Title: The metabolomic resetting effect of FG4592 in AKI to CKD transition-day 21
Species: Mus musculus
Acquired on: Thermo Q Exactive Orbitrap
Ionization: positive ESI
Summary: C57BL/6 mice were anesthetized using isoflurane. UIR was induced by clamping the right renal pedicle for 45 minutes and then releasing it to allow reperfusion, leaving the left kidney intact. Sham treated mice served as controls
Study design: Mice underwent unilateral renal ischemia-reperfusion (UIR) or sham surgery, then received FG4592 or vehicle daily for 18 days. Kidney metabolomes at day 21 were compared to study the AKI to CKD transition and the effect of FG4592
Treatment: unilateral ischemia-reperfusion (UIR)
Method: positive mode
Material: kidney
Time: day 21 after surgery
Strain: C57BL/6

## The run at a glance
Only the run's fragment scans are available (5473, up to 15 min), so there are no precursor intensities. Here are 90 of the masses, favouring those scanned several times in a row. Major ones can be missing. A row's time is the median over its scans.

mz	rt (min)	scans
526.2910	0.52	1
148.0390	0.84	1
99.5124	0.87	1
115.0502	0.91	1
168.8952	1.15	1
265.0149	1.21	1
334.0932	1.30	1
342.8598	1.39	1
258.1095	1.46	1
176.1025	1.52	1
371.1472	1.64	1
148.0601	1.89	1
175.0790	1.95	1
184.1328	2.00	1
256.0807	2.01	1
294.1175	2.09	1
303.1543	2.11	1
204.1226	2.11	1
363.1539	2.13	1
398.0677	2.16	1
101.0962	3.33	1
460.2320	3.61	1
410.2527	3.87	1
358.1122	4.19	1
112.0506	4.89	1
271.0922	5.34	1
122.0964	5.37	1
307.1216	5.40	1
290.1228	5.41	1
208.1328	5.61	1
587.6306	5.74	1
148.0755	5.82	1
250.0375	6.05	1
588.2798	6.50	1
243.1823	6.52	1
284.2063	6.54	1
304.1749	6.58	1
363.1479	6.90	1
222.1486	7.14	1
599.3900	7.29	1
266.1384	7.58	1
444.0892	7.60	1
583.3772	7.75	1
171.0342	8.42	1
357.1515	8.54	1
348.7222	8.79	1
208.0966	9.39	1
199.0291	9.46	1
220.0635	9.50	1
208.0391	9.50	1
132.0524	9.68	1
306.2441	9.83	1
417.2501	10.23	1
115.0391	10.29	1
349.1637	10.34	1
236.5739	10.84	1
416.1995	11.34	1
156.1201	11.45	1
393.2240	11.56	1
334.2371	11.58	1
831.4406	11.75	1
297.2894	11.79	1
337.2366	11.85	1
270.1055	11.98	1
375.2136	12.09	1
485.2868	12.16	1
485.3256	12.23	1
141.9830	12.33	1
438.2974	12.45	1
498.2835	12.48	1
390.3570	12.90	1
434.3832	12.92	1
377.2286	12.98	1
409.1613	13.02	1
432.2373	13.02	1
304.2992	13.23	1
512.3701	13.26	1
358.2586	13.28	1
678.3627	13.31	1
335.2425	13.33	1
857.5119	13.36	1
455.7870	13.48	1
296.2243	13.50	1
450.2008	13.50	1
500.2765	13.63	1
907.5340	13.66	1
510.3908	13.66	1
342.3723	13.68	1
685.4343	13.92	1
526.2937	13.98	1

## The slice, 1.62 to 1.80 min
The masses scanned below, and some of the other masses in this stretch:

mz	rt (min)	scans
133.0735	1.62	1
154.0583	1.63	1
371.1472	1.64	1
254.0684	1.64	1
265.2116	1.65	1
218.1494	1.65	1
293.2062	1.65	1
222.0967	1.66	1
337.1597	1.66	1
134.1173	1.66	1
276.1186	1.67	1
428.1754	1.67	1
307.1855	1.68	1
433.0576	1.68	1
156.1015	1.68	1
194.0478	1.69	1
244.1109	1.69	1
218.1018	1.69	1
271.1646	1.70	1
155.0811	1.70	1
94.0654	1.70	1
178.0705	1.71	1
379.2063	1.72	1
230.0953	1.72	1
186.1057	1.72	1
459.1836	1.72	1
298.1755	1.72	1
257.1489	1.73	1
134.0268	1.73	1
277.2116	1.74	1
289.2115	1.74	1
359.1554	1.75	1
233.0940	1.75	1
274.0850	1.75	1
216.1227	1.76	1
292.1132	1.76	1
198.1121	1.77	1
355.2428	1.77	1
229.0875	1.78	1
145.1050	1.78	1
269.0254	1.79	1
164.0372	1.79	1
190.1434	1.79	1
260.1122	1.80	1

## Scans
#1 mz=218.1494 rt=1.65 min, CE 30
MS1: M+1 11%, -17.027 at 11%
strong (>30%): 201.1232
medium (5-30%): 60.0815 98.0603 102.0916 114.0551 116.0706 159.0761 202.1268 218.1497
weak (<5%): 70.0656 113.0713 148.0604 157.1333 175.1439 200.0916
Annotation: Tentative: 1-carboxy-1-(trimethyl-l4-azaneyl)-4-ureidobutan-1-ylium (C9H20N3O3, [M]+), C[N+](C)(C)C(CCCNC(N)=O)C(=O)O, or a close isomer.
Peaks: 60.0815 C3H10N+; 70.0656 C4H8N+; 114.0551 C5H8NO2+; 116.0706 C5H10NO2+; 157.1333 C8H17N2O+ (loss of CH3NO2); 159.0761 C6H11N2O3+ (loss of C3H9N); 201.1232 C9H17N2O3+ (loss of NH3); 218.1497 precursor

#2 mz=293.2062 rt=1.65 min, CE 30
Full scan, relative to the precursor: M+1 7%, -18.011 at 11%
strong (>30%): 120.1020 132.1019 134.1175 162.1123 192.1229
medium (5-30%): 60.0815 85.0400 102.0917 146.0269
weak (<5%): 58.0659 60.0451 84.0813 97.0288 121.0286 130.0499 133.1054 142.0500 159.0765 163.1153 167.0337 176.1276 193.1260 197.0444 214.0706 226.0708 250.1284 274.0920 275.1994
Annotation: Formula only (level 4): C13H28N2O5, [M+H]+.
Peaks: 60.0815 C3H10N+; 85.0400 C3H5N2O+; 102.0917 C5H12NO+; 120.1020 C5H14NO2+; 121.0286 C7H5O2+; 132.1019 C6H14NO2+; 134.1175 C6H16NO2+; 162.1123 C7H16NO3+; 176.1276 C8H18NO3+; 192.1229 C8H18NO4+

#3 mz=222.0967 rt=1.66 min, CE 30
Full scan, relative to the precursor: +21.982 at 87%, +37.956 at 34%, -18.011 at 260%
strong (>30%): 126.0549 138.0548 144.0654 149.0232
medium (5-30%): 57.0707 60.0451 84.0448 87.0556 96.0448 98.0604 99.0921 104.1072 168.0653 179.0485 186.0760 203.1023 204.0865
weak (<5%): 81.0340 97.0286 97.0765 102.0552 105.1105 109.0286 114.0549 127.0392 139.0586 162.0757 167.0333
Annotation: Ion C8H16NO6+, likely [M+H]+ of C8H15NO6; structure open. (p = 1.00). Class: Organooxygen compounds.
Peaks: 57.0707 C4H9+; 60.0451 C2H6NO+; 84.0448 C4H6NO+; 96.0448 C5H6NO+; 98.0604 C5H8NO+; 104.1072 C5H14NO+; 126.0549 C6H8NO2+; 138.0548 C7H8NO2+; 144.0654 C6H10NO3+ (loss of C2H6O3); 168.0653 C8H10NO3+ (loss of 3 H2O); 186.0760 C8H12NO4+ (loss of 2 H2O); 204.0865 C8H14NO5+ (loss of H2O)

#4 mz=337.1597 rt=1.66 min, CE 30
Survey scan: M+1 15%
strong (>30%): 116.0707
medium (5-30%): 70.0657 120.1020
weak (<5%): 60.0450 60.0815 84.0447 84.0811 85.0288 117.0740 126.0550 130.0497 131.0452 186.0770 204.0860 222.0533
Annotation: Tentative composition C13H25N2O8+. (p = 0.60).
Peaks: 70.0657 C4H8N+; 116.0707 C5H10NO2+; 120.1020 C5H14NO2+
Chance of each structure for C13H24N2O8 [M+H]+: CC(=O)NC1C(O)OC(CO)C(O)C1OC(C)CNCC(=O)O, p=43%; none of these, p=57%

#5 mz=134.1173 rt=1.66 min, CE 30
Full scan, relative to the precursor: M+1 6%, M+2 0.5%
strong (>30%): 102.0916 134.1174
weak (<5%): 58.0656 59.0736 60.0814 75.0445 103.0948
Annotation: Ion formula C6H16NO2+; adduct and structure open. (p = 0.96).
Peaks: 102.0916 C5H12NO+ (loss of CH4O); 134.1174 precursor

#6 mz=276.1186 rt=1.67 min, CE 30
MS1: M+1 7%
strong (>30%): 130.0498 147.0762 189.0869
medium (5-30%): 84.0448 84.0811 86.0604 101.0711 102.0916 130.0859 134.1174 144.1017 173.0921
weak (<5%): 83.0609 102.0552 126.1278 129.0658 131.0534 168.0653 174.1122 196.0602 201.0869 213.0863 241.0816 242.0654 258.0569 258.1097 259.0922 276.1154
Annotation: Ion formula C10H18N3O6+; adduct and structure open. (p = 1.00). Class: Carboxylic acids and derivatives.
Peaks: 84.0448 C4H6NO+; 84.0811 C5H10N+; 86.0604 C4H8NO+; 101.0711 C4H9N2O+; 102.0552 C4H8NO2+; 102.0916 C5H12NO+; 130.0498 C5H8NO3+; 130.0859 C6H12NO2+; 134.1174 C6H16NO2+; 144.1017 C7H14NO2+; 147.0762 C5H11N2O3+; 173.0921 C7H13N2O3+; 189.0869 C7H13N2O4+ (loss of C3H5NO2); 201.0869 C8H13N2O4+ (loss of C2H5NO2); 241.0816 C10H13N2O5+ (loss of H2O + NH3); 258.1097 C10H16N3O5+ (loss of H2O)

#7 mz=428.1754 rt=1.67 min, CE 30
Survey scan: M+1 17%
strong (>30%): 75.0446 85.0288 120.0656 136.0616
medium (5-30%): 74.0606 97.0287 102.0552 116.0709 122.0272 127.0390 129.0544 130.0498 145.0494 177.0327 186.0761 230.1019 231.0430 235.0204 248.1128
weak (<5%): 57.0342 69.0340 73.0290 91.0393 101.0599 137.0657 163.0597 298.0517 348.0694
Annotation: Ion C16H30NO12+, likely [M+H]+ of C16H29NO12; structure open. (p = 0.92). Class: Organooxygen compounds.
Peaks: 73.0290 C3H5O2+; 74.0606 C3H8NO+; 75.0446 C3H7O2+; 85.0288 C4H5O2+; 91.0393 C3H7O3+; 97.0287 C5H5O2+; 101.0599 C5H9O2+; 102.0552 C4H8NO2+; 116.0709 C5H10NO2+; 120.0656 C4H10NO3+; 127.0390 C6H7O3+; 129.0544 C6H9O3+; 130.0498 C5H8NO3+; 136.0616 C4H10NO4+; 145.0494 C6H9O4+; 186.0761 C8H12NO4+; 230.1019 C10H16NO5+; 248.1128 C10H18NO6+
Chance of each structure for C16H29NO12 [M+H]+: CC(OC1OC(C)C(O)C(OC2OC(CO)C(O)C(O)C2O)C1O)C(N)C(=O)O, p=6%; CC(OC1OC(C)C(O)C(O)C1OC1OC(CO)C(O)C(O)C1O)C(N)C(=O)O (in silico), p=5%; none of these, p=89%

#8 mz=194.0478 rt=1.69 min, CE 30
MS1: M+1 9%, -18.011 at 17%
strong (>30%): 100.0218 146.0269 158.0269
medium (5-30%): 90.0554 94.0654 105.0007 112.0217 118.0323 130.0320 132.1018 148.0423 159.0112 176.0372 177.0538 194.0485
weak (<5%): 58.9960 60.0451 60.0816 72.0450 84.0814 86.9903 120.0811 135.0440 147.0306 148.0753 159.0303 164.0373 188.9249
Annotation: Ion C6H12NO4S+, likely [M+H]+ of C6H11NO4S; structure open. (p = 0.94). Class: Carboxylic acids and derivatives.
Peaks: 86.9903 C3H3OS+; 90.0554 C3H8NO2+; 94.0654 C6H8N+; 100.0218 C4H6NS+ (loss of C2H6O4); 105.0007 C3H5O2S+ (loss of C3H7NO2); 112.0217 C5H6NS+; 118.0323 C4H8NOS+ (loss of C2H4O3); 130.0320 C5H8NOS+ (loss of CH2O2 + H2O); 146.0269 C5H8NO2S+ (loss of CH4O2); 148.0423 C5H10NO2S+ (loss of CH2O2); 158.0269 C6H8NO2S+ (loss of 2 H2O); 159.0112 C6H7O3S+ (loss of H2O + NH3); 176.0372 C6H10NO3S+ (loss of H2O); 194.0485 precursor
Chance of each structure for C6H11NO4S [M+H]+: 2-(1,2-dihydroxyethyl)-1,3-thiazolidine-4-carboxylic acid, O=C(O)C1CSC(C(O)CO)N1, p=11%; none of these, p=89%

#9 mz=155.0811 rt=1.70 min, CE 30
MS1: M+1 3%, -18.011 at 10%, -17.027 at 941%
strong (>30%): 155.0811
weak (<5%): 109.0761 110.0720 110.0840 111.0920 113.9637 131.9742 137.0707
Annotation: Ion formula C7H11N2O2+; adduct and structure open. (p = 1.00).
Peaks: 109.0761 C6H9N2+ (loss of CH2O2); 111.0920 C6H11N2+ (loss of CO2); 137.0707 C7H9N2O+ (loss of H2O); 155.0811 precursor

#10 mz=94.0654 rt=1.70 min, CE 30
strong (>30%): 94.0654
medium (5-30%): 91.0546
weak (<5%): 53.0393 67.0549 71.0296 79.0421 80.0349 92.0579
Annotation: Tentative composition C6H8N+.

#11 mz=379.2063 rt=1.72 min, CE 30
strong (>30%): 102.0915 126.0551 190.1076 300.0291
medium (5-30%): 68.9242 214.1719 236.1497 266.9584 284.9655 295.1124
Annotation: Possibly a dimer of the ion at 190.1076. Small ions: 126.0551 C6H8NO2+, 102.0915 C5H12NO+.

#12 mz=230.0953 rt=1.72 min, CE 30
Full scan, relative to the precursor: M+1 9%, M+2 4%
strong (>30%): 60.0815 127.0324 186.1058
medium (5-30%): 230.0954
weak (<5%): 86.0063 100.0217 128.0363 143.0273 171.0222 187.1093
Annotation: Ion formula C9H16N3O2S+; adduct and structure open. (p = 1.00). Class: Carboxylic acids and derivatives.
Peaks: 60.0815 C3H10N+; 127.0324 C5H7N2S+; 186.1058 C8H16N3S+ (loss of CO2); 230.0954 precursor

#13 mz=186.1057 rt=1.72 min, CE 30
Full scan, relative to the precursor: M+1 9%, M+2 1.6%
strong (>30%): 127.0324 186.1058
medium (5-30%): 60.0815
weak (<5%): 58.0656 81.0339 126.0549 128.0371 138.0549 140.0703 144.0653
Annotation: Ion formula C8H16N3S+; adduct and structure open. May be an in-source fragment. (p = 1.00).
Peaks: 60.0815 C3H10N+; 127.0324 C5H7N2S+ (loss of C3H9N); 186.1058 precursor

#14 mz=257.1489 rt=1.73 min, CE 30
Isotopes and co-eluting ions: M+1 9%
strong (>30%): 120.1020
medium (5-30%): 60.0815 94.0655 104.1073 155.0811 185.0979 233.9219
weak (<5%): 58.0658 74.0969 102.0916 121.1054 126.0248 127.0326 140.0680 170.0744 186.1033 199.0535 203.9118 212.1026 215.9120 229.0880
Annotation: Tentative composition C12H21N2O4+. This ion alone may not settle the call. (p = 0.86).
Peaks: 58.0658 C3H8N+; 60.0815 C3H10N+; 94.0655 C6H8N+; 104.1073 C5H14NO+; 120.1020 C5H14NO2+; 155.0811 C7H11N2O2+

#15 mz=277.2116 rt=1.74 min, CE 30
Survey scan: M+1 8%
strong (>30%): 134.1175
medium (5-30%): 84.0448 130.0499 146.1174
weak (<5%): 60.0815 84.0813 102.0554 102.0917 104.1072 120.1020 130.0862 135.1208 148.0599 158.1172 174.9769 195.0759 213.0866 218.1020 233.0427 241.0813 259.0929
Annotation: Tentative composition C13H29N2O4+. (p = 0.78).
Peaks: 84.0448 C4H6NO+; 102.0917 C5H12NO+; 130.0499 C5H8NO3+; 134.1175 C6H16NO2+; 146.1174 C7H16NO2+; 148.0599 C5H10NO4+

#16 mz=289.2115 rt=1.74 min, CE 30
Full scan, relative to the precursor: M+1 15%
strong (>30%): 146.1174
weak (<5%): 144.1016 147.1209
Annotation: Ion formula C14H29N2O4+; adduct and structure open. (p = 0.98).
Peaks: 146.1174 C7H16NO2+

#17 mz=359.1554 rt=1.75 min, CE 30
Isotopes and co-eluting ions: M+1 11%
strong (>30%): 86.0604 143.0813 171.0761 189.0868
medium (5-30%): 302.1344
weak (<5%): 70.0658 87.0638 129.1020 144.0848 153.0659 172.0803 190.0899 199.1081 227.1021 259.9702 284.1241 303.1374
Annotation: Ion C14H23N4O7+, likely [M+H]+ of C14H22N4O7; structure open. (p = 1.00). Class: Carboxylic acids and derivatives.
Peaks: 86.0604 C4H8NO+; 143.0813 C6H11N2O2+; 171.0761 C7H11N2O3+; 189.0868 C7H13N2O4+; 302.1344 C12H20N3O6+ (loss of C2H3NO)
Chance of each structure for C14H22N4O7 [M+H]+: NCC(=O)N1CC(O)CC1C(=O)N1CC(O)CC1C(=O)NCC(=O)O (in silico), p=17%; none of these, p=83%

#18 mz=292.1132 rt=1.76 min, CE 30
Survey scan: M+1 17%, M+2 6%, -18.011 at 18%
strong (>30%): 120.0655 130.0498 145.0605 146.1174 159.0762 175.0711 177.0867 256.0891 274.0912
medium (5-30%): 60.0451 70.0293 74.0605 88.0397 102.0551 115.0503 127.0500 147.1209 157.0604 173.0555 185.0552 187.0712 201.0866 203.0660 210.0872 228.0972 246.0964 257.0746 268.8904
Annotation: Ion C10H18N3O7+, likely [M+H]+ of C10H17N3O7; structure open. (p = 1.00). Class: Polypeptides.
Peaks: 60.0451 C2H6NO+; 70.0293 C3H4NO+; 74.0605 C3H8NO+; 88.0397 C3H6NO2+; 102.0551 C4H8NO2+; 115.0503 C4H7N2O2+; 120.0655 C4H10NO3+; 127.0500 C5H7N2O2+; 130.0498 C5H8NO3+; 145.0605 C5H9N2O3+; 146.1174 C7H16NO2+; 157.0604 C6H9N2O3+; 159.0762 C6H11N2O3+; 173.0555 C6H9N2O4+; 175.0711 C6H11N2O4+; 177.0867 C6H13N2O4+; 185.0552 C7H9N2O4+; 187.0712 C7H11N2O4+; 201.0866 C8H13N2O4+ (loss of C2H5NO3); 203.0660 C7H11N2O5+ (loss of C3H7NO2); 210.0872 C9H12N3O3+

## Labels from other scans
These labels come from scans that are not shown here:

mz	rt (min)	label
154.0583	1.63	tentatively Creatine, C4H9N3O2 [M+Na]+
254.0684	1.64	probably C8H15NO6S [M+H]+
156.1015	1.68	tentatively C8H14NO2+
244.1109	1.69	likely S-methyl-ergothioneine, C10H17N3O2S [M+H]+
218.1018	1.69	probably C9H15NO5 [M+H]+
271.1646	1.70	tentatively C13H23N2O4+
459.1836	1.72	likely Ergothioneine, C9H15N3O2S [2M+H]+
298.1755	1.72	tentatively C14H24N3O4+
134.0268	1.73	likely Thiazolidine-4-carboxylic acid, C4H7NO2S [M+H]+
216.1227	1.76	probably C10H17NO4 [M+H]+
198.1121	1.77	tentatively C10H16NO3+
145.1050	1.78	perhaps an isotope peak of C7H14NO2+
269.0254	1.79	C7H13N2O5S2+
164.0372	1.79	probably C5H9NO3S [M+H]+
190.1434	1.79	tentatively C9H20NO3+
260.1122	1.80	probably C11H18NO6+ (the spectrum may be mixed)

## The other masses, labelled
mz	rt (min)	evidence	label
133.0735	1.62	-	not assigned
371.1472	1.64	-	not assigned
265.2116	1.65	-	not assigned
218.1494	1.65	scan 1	tentatively 1-carboxy-1-(trimethyl-l4-azaneyl)-4-ureidobutan-1-ylium or an isomer, C9H20N3O3 [M]+
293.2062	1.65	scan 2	probably C13H28N2O5 [M+H]+
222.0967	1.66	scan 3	probably C8H15NO6 [M+H]+
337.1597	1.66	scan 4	tentatively C13H25N2O8+
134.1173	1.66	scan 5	C6H16NO2+
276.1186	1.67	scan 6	C10H18N3O6+
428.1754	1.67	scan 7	probably C16H29NO12 [M+H]+
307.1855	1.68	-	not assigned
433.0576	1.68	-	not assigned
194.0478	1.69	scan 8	probably C6H11NO4S [M+H]+
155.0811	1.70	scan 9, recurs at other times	C7H11N2O2+ (perhaps background, or a peak's tail)
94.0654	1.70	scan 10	tentatively C6H8N+
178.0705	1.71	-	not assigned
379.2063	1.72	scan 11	not assigned
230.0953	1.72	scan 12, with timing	probably [M+H]+ of the molecule that gives 459.1836 (likely Ergothioneine)
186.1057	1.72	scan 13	C8H16N3S+
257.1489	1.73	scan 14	tentatively C12H21N2O4+
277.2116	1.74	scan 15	tentatively C13H29N2O4+
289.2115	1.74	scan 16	C14H29N2O4+
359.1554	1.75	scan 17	probably C14H22N4O7 [M+H]+
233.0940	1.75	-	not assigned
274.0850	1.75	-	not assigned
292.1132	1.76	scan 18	probably C10H17N3O7 [M+H]+
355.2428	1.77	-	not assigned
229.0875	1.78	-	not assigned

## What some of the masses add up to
- At 1.72 min, 2 masses probably come from one molecule, likely Ergothioneine (C9H15N3O2S): 459.1836 [2M+H]+ and 230.0953 [M+H]+.